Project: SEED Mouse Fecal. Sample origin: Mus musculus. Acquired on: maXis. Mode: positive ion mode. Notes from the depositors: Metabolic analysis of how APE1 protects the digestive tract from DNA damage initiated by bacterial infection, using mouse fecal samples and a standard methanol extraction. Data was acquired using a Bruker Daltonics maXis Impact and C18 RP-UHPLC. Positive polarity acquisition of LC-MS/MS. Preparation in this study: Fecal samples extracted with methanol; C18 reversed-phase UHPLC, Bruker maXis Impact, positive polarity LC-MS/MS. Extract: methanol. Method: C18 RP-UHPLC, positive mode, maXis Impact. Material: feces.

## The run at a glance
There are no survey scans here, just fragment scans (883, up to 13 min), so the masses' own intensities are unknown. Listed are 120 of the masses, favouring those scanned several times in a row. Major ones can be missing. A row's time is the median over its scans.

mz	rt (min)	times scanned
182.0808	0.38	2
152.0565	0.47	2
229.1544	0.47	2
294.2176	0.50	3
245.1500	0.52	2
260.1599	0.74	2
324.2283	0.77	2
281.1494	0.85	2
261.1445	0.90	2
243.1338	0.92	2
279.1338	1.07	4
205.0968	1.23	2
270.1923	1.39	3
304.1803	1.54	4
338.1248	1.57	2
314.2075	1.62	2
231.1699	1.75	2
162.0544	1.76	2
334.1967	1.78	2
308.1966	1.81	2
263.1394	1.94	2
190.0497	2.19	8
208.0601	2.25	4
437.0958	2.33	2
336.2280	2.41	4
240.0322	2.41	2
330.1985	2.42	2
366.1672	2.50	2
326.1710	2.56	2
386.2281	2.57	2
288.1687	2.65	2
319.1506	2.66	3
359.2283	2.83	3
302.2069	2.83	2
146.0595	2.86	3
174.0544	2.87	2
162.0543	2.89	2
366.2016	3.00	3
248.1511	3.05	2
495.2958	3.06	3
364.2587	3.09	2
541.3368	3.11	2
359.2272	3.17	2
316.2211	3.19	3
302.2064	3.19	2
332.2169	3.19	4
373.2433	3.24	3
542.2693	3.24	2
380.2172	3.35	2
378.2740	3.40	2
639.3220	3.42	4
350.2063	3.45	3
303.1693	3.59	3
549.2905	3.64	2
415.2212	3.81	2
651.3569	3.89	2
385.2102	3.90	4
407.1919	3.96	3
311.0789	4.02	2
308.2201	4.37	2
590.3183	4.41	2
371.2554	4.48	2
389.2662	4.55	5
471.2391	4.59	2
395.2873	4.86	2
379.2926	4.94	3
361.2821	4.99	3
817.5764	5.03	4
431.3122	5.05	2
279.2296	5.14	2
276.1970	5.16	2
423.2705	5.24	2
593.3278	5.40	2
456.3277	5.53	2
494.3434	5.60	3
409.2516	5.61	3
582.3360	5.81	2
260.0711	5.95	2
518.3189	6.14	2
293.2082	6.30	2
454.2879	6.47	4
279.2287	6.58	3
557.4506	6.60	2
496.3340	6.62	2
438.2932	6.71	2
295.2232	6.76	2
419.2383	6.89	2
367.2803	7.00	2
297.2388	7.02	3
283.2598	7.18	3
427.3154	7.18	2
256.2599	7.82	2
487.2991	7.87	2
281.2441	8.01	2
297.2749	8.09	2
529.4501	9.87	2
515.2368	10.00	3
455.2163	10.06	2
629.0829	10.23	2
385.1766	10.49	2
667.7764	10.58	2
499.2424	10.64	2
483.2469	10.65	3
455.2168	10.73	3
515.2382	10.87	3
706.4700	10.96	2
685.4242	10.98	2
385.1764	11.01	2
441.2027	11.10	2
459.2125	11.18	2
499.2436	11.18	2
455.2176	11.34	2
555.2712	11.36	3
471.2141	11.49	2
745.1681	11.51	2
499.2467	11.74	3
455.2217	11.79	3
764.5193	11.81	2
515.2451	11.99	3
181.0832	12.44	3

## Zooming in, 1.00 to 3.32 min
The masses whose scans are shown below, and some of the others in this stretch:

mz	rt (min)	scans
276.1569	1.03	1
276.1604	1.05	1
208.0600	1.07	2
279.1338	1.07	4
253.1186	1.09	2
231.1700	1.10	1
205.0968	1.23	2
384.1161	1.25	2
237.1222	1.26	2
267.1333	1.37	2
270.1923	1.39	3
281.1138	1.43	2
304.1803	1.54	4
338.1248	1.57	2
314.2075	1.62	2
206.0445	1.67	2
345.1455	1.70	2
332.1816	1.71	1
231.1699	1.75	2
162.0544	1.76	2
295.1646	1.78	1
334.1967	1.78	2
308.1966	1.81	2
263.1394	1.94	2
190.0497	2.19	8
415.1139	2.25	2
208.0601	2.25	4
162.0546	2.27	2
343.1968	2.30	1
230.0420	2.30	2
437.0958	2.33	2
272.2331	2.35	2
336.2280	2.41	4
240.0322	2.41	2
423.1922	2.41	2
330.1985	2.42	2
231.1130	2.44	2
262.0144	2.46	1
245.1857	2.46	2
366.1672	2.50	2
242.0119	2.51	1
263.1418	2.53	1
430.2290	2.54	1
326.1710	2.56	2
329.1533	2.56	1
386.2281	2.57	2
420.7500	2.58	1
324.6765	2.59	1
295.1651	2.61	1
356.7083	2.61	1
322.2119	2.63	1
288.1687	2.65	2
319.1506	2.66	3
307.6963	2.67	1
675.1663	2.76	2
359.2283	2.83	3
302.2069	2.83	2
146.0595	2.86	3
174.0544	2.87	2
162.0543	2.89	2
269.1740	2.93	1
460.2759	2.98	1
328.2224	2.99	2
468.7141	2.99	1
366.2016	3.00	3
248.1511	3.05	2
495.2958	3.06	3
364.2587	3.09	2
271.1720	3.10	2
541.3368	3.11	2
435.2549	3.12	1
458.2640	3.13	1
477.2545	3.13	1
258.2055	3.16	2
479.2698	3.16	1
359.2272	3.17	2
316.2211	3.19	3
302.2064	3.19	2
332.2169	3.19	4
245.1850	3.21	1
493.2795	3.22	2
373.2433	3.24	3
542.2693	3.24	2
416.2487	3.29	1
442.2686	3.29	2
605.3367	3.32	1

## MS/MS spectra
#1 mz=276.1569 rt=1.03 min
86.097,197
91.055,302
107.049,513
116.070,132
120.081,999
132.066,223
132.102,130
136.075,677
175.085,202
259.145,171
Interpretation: Ion C11H22N3O5+, likely [M+H]+ of C11H21N3O5; structure open. A better scan would help confirm this. Estimated probability 0.82.
Annotated peaks: 86.097 C5H12N+; 91.055 C7H7+; 107.049 C7H7O+; 116.070 C5H10NO2+; 120.081 C8H10N+; 132.066 C5H10NO3+; 132.102 C6H14NO2+; 136.075 C8H10NO+; 175.085 C10H11N2O+
Candidates for C11H21N3O5 [M+H]+, with the chance of each: Ser-Gly-Ile, CCC(C)C(NC(=O)CNC(=O)C(N)CO)C(=O)O (0.09); Ser-Gly-Leu, CC(C)CC(NC(=O)CNC(=O)C(N)CO)C(=O)O (0.06); something else (0.85)

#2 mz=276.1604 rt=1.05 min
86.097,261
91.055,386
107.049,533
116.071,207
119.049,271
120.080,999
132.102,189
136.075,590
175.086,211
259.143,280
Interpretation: Low-mass fragments fit 116.071 C5H10NO2+, 86.097 C5H12N+. Formula candidates: C13H26NO3S+ 0.34; C16H22NO3+ 0.26.

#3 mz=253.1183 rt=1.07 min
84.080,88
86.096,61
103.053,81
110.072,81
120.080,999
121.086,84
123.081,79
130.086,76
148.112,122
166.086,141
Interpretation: Tentatively Ser-phe, NC(CO)C(=O)NC(Cc1ccccc1)C(=O)O or a related isomer (C12H16N2O4, [M+H]+). Estimated probability 0.64.
Annotated peaks: 84.080 C5H10N+; 86.096 C5H12N+; 103.053 C8H7+; 120.080 C8H10N+; 123.081 C8H11O+; 130.086 C6H12NO2+; 148.112 C10H14N+; 166.086 C9H12NO2+ loss of C3H5NO2
Candidates for C12H16N2O4 [M+H]+, with the chance of each: Ser-phe, NC(CO)C(=O)NC(Cc1ccccc1)C(=O)O (0.38); H-Phe-Ser-OH, NC(Cc1ccccc1)C(=O)NC(CO)C(=O)O (0.03); something else (0.59)

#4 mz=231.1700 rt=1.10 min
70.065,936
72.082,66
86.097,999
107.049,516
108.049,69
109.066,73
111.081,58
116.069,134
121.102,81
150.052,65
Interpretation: Tentatively H-Ile-Val-OH, CCC(C)C(N)C(=O)NC(C(=O)O)C(C)C or a related isomer (C11H22N2O3, [M+H]+). Estimated probability 0.55. Class: Carboxylic acids and derivatives.
Annotated peaks: 70.065 C4H8N+; 72.082 C4H10N+; 86.097 C5H12N+; 107.049 C7H7O+; 109.066 C7H9O+; 111.081 C7H11O+; 116.069 C5H10NO2+; 121.102 C9H13+
Candidates for C11H22N2O3 [M+H]+, with the chance of each: H-Ile-Val-OH, CCC(C)C(N)C(=O)NC(C(=O)O)C(C)C (0.11); Leucylvaline, CC(C)CC(N)C(=O)NC(C(=O)O)C(C)C (0.09); something else (0.80)

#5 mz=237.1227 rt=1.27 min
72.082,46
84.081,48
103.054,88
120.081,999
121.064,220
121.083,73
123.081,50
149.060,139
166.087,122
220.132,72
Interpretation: Ion C12H17N2O3+, likely [M+H]+ of C12H16N2O3; structure open. Estimated probability 0.90. Class: Carboxylic acids and derivatives. A better scan would help confirm this.
Annotated peaks: 72.082 C4H10N+; 84.081 C5H10N+; 103.054 C8H7+; 120.081 C8H10N+; 121.064 C8H9O+; 123.081 C8H11O+; 149.060 C9H9O2+ loss of C3H8N2O; 166.087 C9H12NO2+ loss of C3H5NO
Candidates for C12H16N2O3 [M+H]+, with the chance of each: Ala-phe, CC(N)C(=O)NC(Cc1ccccc1)C(=O)O (0.15); something else (0.85)

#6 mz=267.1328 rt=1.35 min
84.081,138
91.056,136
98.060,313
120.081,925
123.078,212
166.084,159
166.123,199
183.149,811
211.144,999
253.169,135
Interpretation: Ion C13H19N2O4+, likely [M+H]+ of C13H18N2O4; structure open. Estimated probability 0.86. Class: Carboxylic acids and derivatives.
Annotated peaks: 84.081 C5H10N+; 91.056 C7H7+; 98.060 C5H8NO+; 120.081 C8H10N+; 123.078 C8H11O+; 166.084 C9H12NO2+; 166.123 C10H16NO+; 183.149 C10H19N2O+ loss of C3O3; 211.144 C11H19N2O2+ loss of C2O2
Candidates for C13H18N2O4 [M+H]+, with the chance of each: H-Thr-Phe-OH, CC(O)C(N)C(=O)NC(Cc1ccccc1)C(=O)O (0.20); something else (0.80)

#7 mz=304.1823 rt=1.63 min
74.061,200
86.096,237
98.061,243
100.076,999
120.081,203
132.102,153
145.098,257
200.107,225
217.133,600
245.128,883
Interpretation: Ion formula probably C13H26N3O5+. A better scan would help confirm this. Estimated probability 0.65.
Annotated peaks: 74.061 C3H8NO+; 86.096 C5H12N+; 98.061 C5H8NO+; 100.076 C5H10NO+; 120.081 C8H10N+; 132.102 C6H14NO2+; 145.098 C6H13N2O2+

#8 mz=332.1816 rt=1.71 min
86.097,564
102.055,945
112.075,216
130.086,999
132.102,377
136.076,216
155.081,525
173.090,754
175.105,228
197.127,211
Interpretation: Ion C14H26N3O6+, likely [M+H]+ of C14H25N3O6; structure open. Estimated probability 0.83.
Annotated peaks: 86.097 C5H12N+; 102.055 C4H8NO2+; 112.075 C6H10NO+; 130.086 C6H12NO2+; 132.102 C6H14NO2+; 136.076 C8H10NO+; 155.081 C7H11N2O2+; 173.090 C7H13N2O3+; 175.105 C7H15N2O3+; 197.127 C10H17N2O2+

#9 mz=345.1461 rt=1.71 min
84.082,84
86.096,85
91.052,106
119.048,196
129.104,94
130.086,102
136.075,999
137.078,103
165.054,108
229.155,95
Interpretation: Tentatively Tyr-Tyr, NC(Cc1ccc(O)cc1)C(=O)NC(Cc1ccc(O)cc1)C(=O)O or a related isomer (C18H20N2O5, [M+H]+). Estimated probability 0.66. Class: Carboxylic acids and derivatives.
Annotated peaks: 84.082 C5H10N+; 86.096 C5H12N+; 91.052 C7H7+; 119.048 C8H7O+; 129.104 C6H13N2O+; 130.086 C6H12NO2+; 136.075 C8H10NO+; 165.054 C9H9O3+; 229.155 C16H21O+
Candidates for C18H20N2O5 [M+H]+, with the chance of each: Tyr-Tyr, NC(Cc1ccc(O)cc1)C(=O)NC(Cc1ccc(O)cc1)C(=O)O (0.24); something else (0.76)

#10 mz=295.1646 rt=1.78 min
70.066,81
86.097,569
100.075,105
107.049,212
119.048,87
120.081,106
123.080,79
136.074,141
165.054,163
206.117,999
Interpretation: Tentatively H-Leu-Tyr-OH, CC(C)CC(N)C(=O)NC(Cc1ccc(O)cc1)C(=O)O or a related isomer (C15H22N2O4, [M+H]+). Estimated probability 0.52. Class: Carboxylic acids and derivatives. A better scan would help confirm this.
Annotated peaks: 70.066 C4H8N+; 86.097 C5H12N+; 100.075 C5H10NO+; 107.049 C7H7O+; 119.048 C8H7O+; 120.081 C8H10N+; 123.080 C8H11O+; 136.074 C8H10NO+; 165.054 C9H9O3+; 206.117 C12H16NO2+ loss of C3H7NO2

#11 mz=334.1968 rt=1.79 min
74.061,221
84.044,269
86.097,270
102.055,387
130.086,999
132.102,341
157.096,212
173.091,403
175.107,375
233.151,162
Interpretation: Low-mass fragments fit 102.055 C4H8NO2+, 86.097 C5H12N+, 74.061 C3H8NO+. Formula candidates: C14H28N3O6+ 0.11.

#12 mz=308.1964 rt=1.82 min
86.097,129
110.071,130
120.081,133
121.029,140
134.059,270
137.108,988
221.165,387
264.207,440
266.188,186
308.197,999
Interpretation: Ion C16H26N3O3+, likely [M+H]+ of C16H25N3O3; structure open. Estimated probability 0.76. Class: Carboxylic acids and derivatives. A better scan would help confirm this.
Annotated peaks: 86.097 C5H12N+; 110.071 C5H8N3+; 120.081 C8H10N+; 121.029 C7H5O2+; 134.059 C8H8NO+; 137.108 C8H13N2+; 221.165 C13H21N2O+ loss of C3H5NO2; 264.207 C15H26N3O+ loss of CO2; 266.188 C14H24N3O2+ loss of C2H2O; 308.197 C16H26N3O3+ precursor

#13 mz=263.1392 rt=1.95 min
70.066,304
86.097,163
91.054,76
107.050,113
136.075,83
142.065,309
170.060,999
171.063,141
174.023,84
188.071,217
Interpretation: Low-mass fragments fit 86.097 C5H12N+, 70.066 C4H8N+. Formula candidates: C14H19N2O3+ 0.27.

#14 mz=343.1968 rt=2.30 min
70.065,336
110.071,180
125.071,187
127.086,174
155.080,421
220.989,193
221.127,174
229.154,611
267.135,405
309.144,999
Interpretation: Ion C15H27N4O5+, likely [M+H]+ of C15H26N4O5; structure open. Estimated probability 0.93.
Annotated peaks: 70.065 C4H8N+; 110.071 C5H8N3+; 125.071 C6H9N2O+; 127.086 C6H11N2O+; 155.080 C7H11N2O2+; 221.127 C12H17N2O2+; 229.154 C11H21N2O3+; 267.135 C13H19N2O4+ loss of C2H8N2O

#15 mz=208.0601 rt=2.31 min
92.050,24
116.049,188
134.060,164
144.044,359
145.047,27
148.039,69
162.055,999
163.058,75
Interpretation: The ion is C10H10NO4+. Estimated probability 0.98. Class: Indoles and derivatives. A better scan would help confirm this.
Annotated peaks: 116.049 C8H6N+ loss of C2H4O4; 134.060 C8H8NO+ loss of C2H2O3; 144.044 C9H6NO+ loss of CH2O2 + H2O; 148.039 C8H6NO2+ loss of C2H4O2; 162.055 C9H8NO2+ loss of CH2O2

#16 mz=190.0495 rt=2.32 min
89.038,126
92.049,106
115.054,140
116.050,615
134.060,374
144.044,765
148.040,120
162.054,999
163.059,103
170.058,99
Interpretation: Reads as metal adduct ion. Estimated probability 0.68.

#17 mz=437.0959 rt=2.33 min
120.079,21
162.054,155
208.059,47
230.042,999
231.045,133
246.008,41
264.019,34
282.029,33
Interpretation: Ion formula probably C20H18N2NaO8+. Estimated probability 0.87.
Annotated peaks: 162.054 C9H8NO2+

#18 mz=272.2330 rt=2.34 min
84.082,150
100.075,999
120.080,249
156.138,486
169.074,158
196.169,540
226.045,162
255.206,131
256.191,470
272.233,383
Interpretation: Precursor loses NH3 to 255.206. Formula candidates: C14H30N3O2+ 0.62. Top candidate: [M+H]+ of C14H29N3O2. If C14H30N3O2+: fragments: 255.206 C14H27N2O2+, 196.169 C12H22NO+, 156.138 C9H18NO+, 120.080 C8H10N+, 100.075 C5H10NO+, 84.082 C5H10N+.

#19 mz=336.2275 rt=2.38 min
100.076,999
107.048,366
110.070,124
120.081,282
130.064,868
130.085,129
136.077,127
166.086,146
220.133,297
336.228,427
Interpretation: Ion C18H30N3O3+, likely [M+H]+ of C18H29N3O3; structure open. A better scan would help confirm this. Estimated probability 0.91.
Annotated peaks: 100.076 C5H10NO+; 107.048 C7H7O+; 110.070 C5H8N3+; 120.081 C8H10N+; 130.064 C9H8N+; 130.085 C6H12NO2+; 166.086 C9H12NO2+; 220.133 C13H18NO2+; 336.228 C18H30N3O3+ precursor
Candidates for C18H29N3O3 [M+H]+, with the chance of each: CC(=O)NCCCCNCCCNC(=O)CCc1ccc(O)cc1 (in silico) (0.20); something else (0.80)

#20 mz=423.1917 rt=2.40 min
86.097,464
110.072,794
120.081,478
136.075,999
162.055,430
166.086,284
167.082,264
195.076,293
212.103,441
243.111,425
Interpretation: Low-mass fragments fit 86.097 C5H12N+. Formula candidates: C24H27N2O5+ 0.33; C21H31N2O5S+ 0.12.

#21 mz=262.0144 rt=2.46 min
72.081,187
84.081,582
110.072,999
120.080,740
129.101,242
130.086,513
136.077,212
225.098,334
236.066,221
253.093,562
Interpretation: The ion is C10H9NNaO4S+. Another ion of the same compound would help confirm this. Some main peaks are unassigned, so the spectrum may be mixed.

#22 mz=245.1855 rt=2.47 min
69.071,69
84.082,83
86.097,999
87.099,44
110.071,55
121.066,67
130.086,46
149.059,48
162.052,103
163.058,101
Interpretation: Ion C12H25N2O3+, likely [M+H]+ of C12H24N2O3; structure open. Estimated probability 0.81. Class: Carboxylic acids and derivatives.
Annotated peaks: 69.071 C5H9+; 84.082 C5H10N+; 86.097 C5H12N+; 130.086 C6H12NO2+

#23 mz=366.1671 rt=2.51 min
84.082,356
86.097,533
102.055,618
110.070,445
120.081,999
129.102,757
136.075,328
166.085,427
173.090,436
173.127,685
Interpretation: Tentatively Ala-Phe-Glu, CC(N)C(=O)NC(Cc1ccccc1)C(=O)NC(CCC(=O)O)C(=O)O or a related isomer (C17H23N3O6, [M+H]+). A better scan would help confirm this. Estimated probability 0.51.
Annotated peaks: 84.082 C5H10N+; 86.097 C5H12N+; 102.055 C4H8NO2+; 110.070 C5H8N3+; 120.081 C8H10N+; 129.102 C6H13N2O+; 136.075 C8H10NO+; 166.085 C9H12NO2+; 173.090 C7H13N2O3+; 173.127 C8H17N2O2+

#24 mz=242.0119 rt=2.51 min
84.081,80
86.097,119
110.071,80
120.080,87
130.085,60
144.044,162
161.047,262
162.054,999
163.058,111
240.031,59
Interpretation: Precursor loses SO3 to 162.054. Formula candidates: C10H10ClNO2P+ 0.17; C9H8NO5S+ 0.15.

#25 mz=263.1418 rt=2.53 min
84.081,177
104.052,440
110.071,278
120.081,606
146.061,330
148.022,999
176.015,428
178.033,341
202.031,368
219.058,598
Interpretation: The ion is C11H23N2O3S+. A better scan would help confirm this. Some main peaks are unassigned, so the spectrum may be mixed.

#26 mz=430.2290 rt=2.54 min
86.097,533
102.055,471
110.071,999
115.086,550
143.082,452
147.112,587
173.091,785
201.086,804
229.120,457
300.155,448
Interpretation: Ion C18H32N5O7+, likely [M+H]+ of C18H31N5O7; structure open. A better scan would help confirm this. Estimated probability 0.75.
Annotated peaks: 86.097 C5H12N+; 102.055 C4H8NO2+; 110.071 C5H8N3+; 115.086 C5H11N2O+; 143.082 C6H11N2O2+; 147.112 C6H15N2O2+; 173.091 C7H13N2O3+; 201.086 C8H13N2O4+; 229.120 C15H17O2+; 300.155 C13H22N3O5+

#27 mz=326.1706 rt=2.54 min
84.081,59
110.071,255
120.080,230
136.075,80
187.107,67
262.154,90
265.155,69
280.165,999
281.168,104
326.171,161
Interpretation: Ion C15H24N3O5+, likely [M+H]+ of C15H23N3O5; structure open. Estimated probability 0.70. Class: Carboxylic acids and derivatives.
Annotated peaks: 84.081 C5H10N+; 110.071 C5H8N3+; 120.080 C8H10N+; 136.075 C8H10NO+; 187.107 C8H15N2O3+; 262.154 C14H20N3O2+ loss of CH2O2 + H2O; 265.155 C14H21N2O3+ loss of CH3NO2; 280.165 C14H22N3O3+ loss of CH2O2; 326.171 C15H24N3O5+ precursor
Candidates for C15H23N3O5 [M+H]+, with the chance of each: O=C(O)CCCCCCCC(=O)NC(Cc1cnc[nH]1)C(=O)O (in silico) (0.18); something else (0.82)

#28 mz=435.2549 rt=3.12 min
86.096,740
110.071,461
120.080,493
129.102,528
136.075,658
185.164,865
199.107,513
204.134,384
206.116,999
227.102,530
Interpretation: Low-mass fragments fit 86.096 C5H12N+.

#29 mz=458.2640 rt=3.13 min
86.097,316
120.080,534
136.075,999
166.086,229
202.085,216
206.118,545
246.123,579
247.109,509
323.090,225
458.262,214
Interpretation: Ion C25H36N3O5+, likely [M+H]+ of C25H35N3O5; structure open. Estimated probability 0.83. Class: Phenols. A better scan would help confirm this.
Annotated peaks: 86.097 C5H12N+; 120.080 C8H10N+; 136.075 C8H10NO+; 166.086 C9H12NO2+; 202.085 C12H12NO2+; 206.118 C12H16NO2+; 246.123 C13H16N3O2+; 458.262 C25H36N3O5+ precursor

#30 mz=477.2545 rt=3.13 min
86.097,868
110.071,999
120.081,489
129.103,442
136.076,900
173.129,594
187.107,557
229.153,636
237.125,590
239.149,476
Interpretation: Low-mass fragments fit 86.097 C5H12N+.

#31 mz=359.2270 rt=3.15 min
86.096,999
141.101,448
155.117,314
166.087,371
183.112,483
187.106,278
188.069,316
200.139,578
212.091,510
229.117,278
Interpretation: Tentatively Leu-Asn-Ile, CCC(C)C(NC(=O)C(CC(N)=O)NC(=O)C(N)CC(C)C)C(=O)O or a related isomer (C16H30N4O5, [M+H]+). Estimated probability 0.51.
Annotated peaks: 86.096 C5H12N+; 141.101 C7H13N2O+; 155.117 C8H15N2O+; 166.087 C9H12NO2+; 183.112 C9H15N2O2+; 187.106 C8H15N2O3+; 188.069 C11H10NO2+; 200.139 C9H18N3O2+; 212.091 C10H14NO4+; 229.117 C10H17N2O4+
Candidates for C16H30N4O5 [M+H]+, with the chance of each: Leu-Asn-Ile, CCC(C)C(NC(=O)C(CC(N)=O)NC(=O)C(N)CC(C)C)C(=O)O (0.16); Ile-Asn-Ile, CCC(C)C(N)C(=O)NC(CC(N)=O)C(=O)NC(C(=O)O)C(C)CC (0.12); Ile-Asn-Leu, CCC(C)C(N)C(=O)NC(CC(N)=O)C(=O)NC(CC(C)C)C(=O)O (0.07); Leu-Asn-Leu, CC(C)CC(N)C(=O)NC(CC(N)=O)C(=O)NC(CC(C)C)C(=O)O (0.06); something else (0.59)

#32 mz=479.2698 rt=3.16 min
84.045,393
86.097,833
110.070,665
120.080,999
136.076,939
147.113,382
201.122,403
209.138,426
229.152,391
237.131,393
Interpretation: Low-mass fragments fit 86.097 C5H12N+, 84.045 C4H6NO+.

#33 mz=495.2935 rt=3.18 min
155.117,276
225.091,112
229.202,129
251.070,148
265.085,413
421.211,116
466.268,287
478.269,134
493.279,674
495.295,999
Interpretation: Ion formula probably C28H39N4O4+. A better scan would help confirm this. Estimated probability 0.73.
Annotated peaks: 155.117 C8H15N2O+; 225.091 C15H13O2+; 229.202 C11H25N4O+; 251.070 C16H11O3+; 265.085 C17H13O3+; 421.211 C25H29N2O4+ loss of C3H10N2; 466.268 C27H36N3O4+ loss of CH3N; 478.269 C28H36N3O4+ loss of NH3; 495.295 C28H39N4O4+ precursor
Candidates for C28H38N4O4 [M+H]+, with the chance of each: O=C1CC2NCCCNCCCCN(CCCN1)C(=O)CCc1ccc(O)c(c1)Oc1ccc2cc1 (in silico) (0.11); something else (0.89)

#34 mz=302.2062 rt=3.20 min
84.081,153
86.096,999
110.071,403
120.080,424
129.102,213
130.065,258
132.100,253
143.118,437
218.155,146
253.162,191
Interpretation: Ion C14H28N3O4+, likely [M+H]+ of C14H27N3O4; structure open. A better scan would help confirm this. Estimated probability 0.93.
Annotated peaks: 84.081 C5H10N+; 86.096 C5H12N+; 110.071 C5H8N3+; 120.080 C8H10N+; 129.102 C6H13N2O+; 130.065 C9H8N+; 132.100 C6H14NO2+; 143.118 C7H15N2O+

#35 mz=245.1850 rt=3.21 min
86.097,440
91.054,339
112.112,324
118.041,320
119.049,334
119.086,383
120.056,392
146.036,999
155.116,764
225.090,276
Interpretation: Ion C12H25N2O3+, likely [M+H]+ of C12H24N2O3; structure open. A better scan would help confirm this. Estimated probability 0.91.
Annotated peaks: 86.097 C5H12N+; 91.054 C7H7+; 112.112 C7H14N+; 119.049 C8H7O+; 119.086 C9H11+; 155.116 C8H15N2O+ loss of C4H10O2

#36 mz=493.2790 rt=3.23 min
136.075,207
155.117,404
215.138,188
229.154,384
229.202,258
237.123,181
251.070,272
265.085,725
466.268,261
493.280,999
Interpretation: Ion formula probably C28H37N4O4+. Estimated probability 0.59.
Annotated peaks: 136.075 C8H10NO+; 155.117 C8H15N2O+; 215.138 C10H19N2O3+; 229.154 C11H21N2O3+; 229.202 C11H25N4O+; 237.123 C12H17N2O3+; 251.070 C16H11O3+; 265.085 C17H13O3+; 466.268 C27H36N3O4+ loss of HCN; 493.280 C28H37N4O4+ precursor
Candidates for C28H36N4O4 [M+H]+, with the chance of each: O=C1C2c3cc(ccc3OC2c2ccc(O)cc2)C2CC(O)=NCCCN1CCCCNCCCN2 (0.40); something else (0.60)

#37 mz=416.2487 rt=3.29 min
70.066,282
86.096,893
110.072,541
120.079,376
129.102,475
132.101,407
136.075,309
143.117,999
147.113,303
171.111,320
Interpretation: Low-mass fragments fit 86.096 C5H12N+, 70.066 C4H8N+.

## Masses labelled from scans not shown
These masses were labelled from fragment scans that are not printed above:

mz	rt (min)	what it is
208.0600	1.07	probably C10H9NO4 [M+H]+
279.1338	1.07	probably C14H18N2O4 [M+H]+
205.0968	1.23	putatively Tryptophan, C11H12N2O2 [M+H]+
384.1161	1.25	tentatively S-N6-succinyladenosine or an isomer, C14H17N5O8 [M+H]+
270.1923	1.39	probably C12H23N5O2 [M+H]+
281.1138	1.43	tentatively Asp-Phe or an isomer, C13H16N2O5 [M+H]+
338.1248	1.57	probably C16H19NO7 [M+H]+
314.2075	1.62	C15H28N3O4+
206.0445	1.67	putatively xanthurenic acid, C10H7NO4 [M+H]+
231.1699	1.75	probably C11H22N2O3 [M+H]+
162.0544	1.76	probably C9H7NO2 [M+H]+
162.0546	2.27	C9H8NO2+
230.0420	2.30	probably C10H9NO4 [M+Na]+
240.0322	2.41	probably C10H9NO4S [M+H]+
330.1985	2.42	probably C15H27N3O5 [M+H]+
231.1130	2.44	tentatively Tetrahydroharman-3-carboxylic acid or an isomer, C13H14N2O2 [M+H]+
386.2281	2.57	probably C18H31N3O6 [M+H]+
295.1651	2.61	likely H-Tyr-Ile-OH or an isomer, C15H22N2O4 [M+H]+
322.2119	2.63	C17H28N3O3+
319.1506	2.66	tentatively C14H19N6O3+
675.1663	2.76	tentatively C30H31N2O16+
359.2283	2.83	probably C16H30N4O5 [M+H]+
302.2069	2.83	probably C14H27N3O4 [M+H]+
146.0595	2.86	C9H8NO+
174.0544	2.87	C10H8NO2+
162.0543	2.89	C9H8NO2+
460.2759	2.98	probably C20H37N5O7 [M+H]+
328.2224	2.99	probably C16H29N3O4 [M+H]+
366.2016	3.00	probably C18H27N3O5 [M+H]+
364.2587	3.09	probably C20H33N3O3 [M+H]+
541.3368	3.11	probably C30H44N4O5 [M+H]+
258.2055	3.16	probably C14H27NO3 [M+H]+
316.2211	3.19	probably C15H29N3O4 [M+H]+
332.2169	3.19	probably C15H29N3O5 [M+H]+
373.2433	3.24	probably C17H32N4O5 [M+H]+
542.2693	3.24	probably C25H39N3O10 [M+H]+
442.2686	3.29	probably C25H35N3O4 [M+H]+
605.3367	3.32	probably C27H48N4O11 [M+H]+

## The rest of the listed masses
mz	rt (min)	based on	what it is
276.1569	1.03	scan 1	probably C11H21N3O5 [M+H]+
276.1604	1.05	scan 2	unlabelled
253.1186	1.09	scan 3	tentatively Ser-phe or an isomer, C12H16N2O4 [M+H]+
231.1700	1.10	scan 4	tentatively H-Ile-Val-OH or an isomer, C11H22N2O3 [M+H]+
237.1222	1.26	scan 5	probably C12H16N2O3 [M+H]+
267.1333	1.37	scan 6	probably C13H18N2O4 [M+H]+
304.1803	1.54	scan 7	tentatively C13H26N3O5+
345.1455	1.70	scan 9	tentatively Tyr-Tyr or an isomer, C18H20N2O5 [M+H]+
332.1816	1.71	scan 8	probably C14H25N3O6 [M+H]+
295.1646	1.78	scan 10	tentatively H-Leu-Tyr-OH or an isomer, C15H22N2O4 [M+H]+
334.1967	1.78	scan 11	unlabelled
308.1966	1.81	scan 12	probably C16H25N3O3 [M+H]+
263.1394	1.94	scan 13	unlabelled
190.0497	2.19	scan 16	probably a metal adduct ion
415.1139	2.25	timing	probably [2M+H]+ of the molecule that gives 230.0420 (C10H9NO4)
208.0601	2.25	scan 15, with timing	probably [M+H]+ of the molecule that gives 230.0420 (C10H9NO4)
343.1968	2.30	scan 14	probably C15H26N4O5 [M+H]+
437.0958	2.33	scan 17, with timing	probably [2M+Na]+ of the molecule that gives 230.0420 (C10H9NO4)
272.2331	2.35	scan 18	unlabelled
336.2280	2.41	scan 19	probably C18H29N3O3 [M+H]+
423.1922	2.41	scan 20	unlabelled
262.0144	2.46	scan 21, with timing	probably [M+Na]+ of the molecule that gives 240.0322 (C10H9NO4S)
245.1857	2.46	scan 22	probably C12H24N2O3 [M+H]+
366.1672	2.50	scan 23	tentatively Ala-Phe-Glu or an isomer, C17H23N3O6 [M+H]+
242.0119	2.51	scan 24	unlabelled
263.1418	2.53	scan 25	probably C11H23N2O3S+ (the spectrum may be mixed)
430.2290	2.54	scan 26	probably C18H31N5O7 [M+H]+
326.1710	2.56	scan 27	probably C15H23N3O5 [M+H]+
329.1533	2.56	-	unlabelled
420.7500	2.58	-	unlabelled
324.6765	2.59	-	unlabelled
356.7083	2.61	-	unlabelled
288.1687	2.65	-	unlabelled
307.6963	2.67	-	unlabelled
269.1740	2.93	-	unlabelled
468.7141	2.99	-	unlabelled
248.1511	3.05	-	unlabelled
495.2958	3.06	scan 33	tentatively C28H39N4O4+
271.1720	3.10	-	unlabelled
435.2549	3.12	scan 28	unlabelled
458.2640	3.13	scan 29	probably C25H35N3O5 [M+H]+
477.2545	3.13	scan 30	unlabelled
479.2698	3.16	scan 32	unlabelled
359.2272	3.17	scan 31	tentatively Leu-Asn-Ile or an isomer, C16H30N4O5 [M+H]+
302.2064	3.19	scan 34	probably C14H27N3O4 [M+H]+
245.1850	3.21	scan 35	probably C12H24N2O3 [M+H]+
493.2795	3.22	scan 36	tentatively C28H37N4O4+
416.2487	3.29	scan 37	unlabelled

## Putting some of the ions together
- At 2.30 min, 4 masses probably come from one molecule, C10H9NO4: 230.0420 [M+Na]+, 208.0601 [M+H]+, 415.1139 [2M+H]+ and 437.0958 [2M+Na]+.
- At 2.41 min, 2 masses probably come from one molecule, C10H9NO4S: 240.0322 [M+H]+ and 262.0144 [M+Na]+.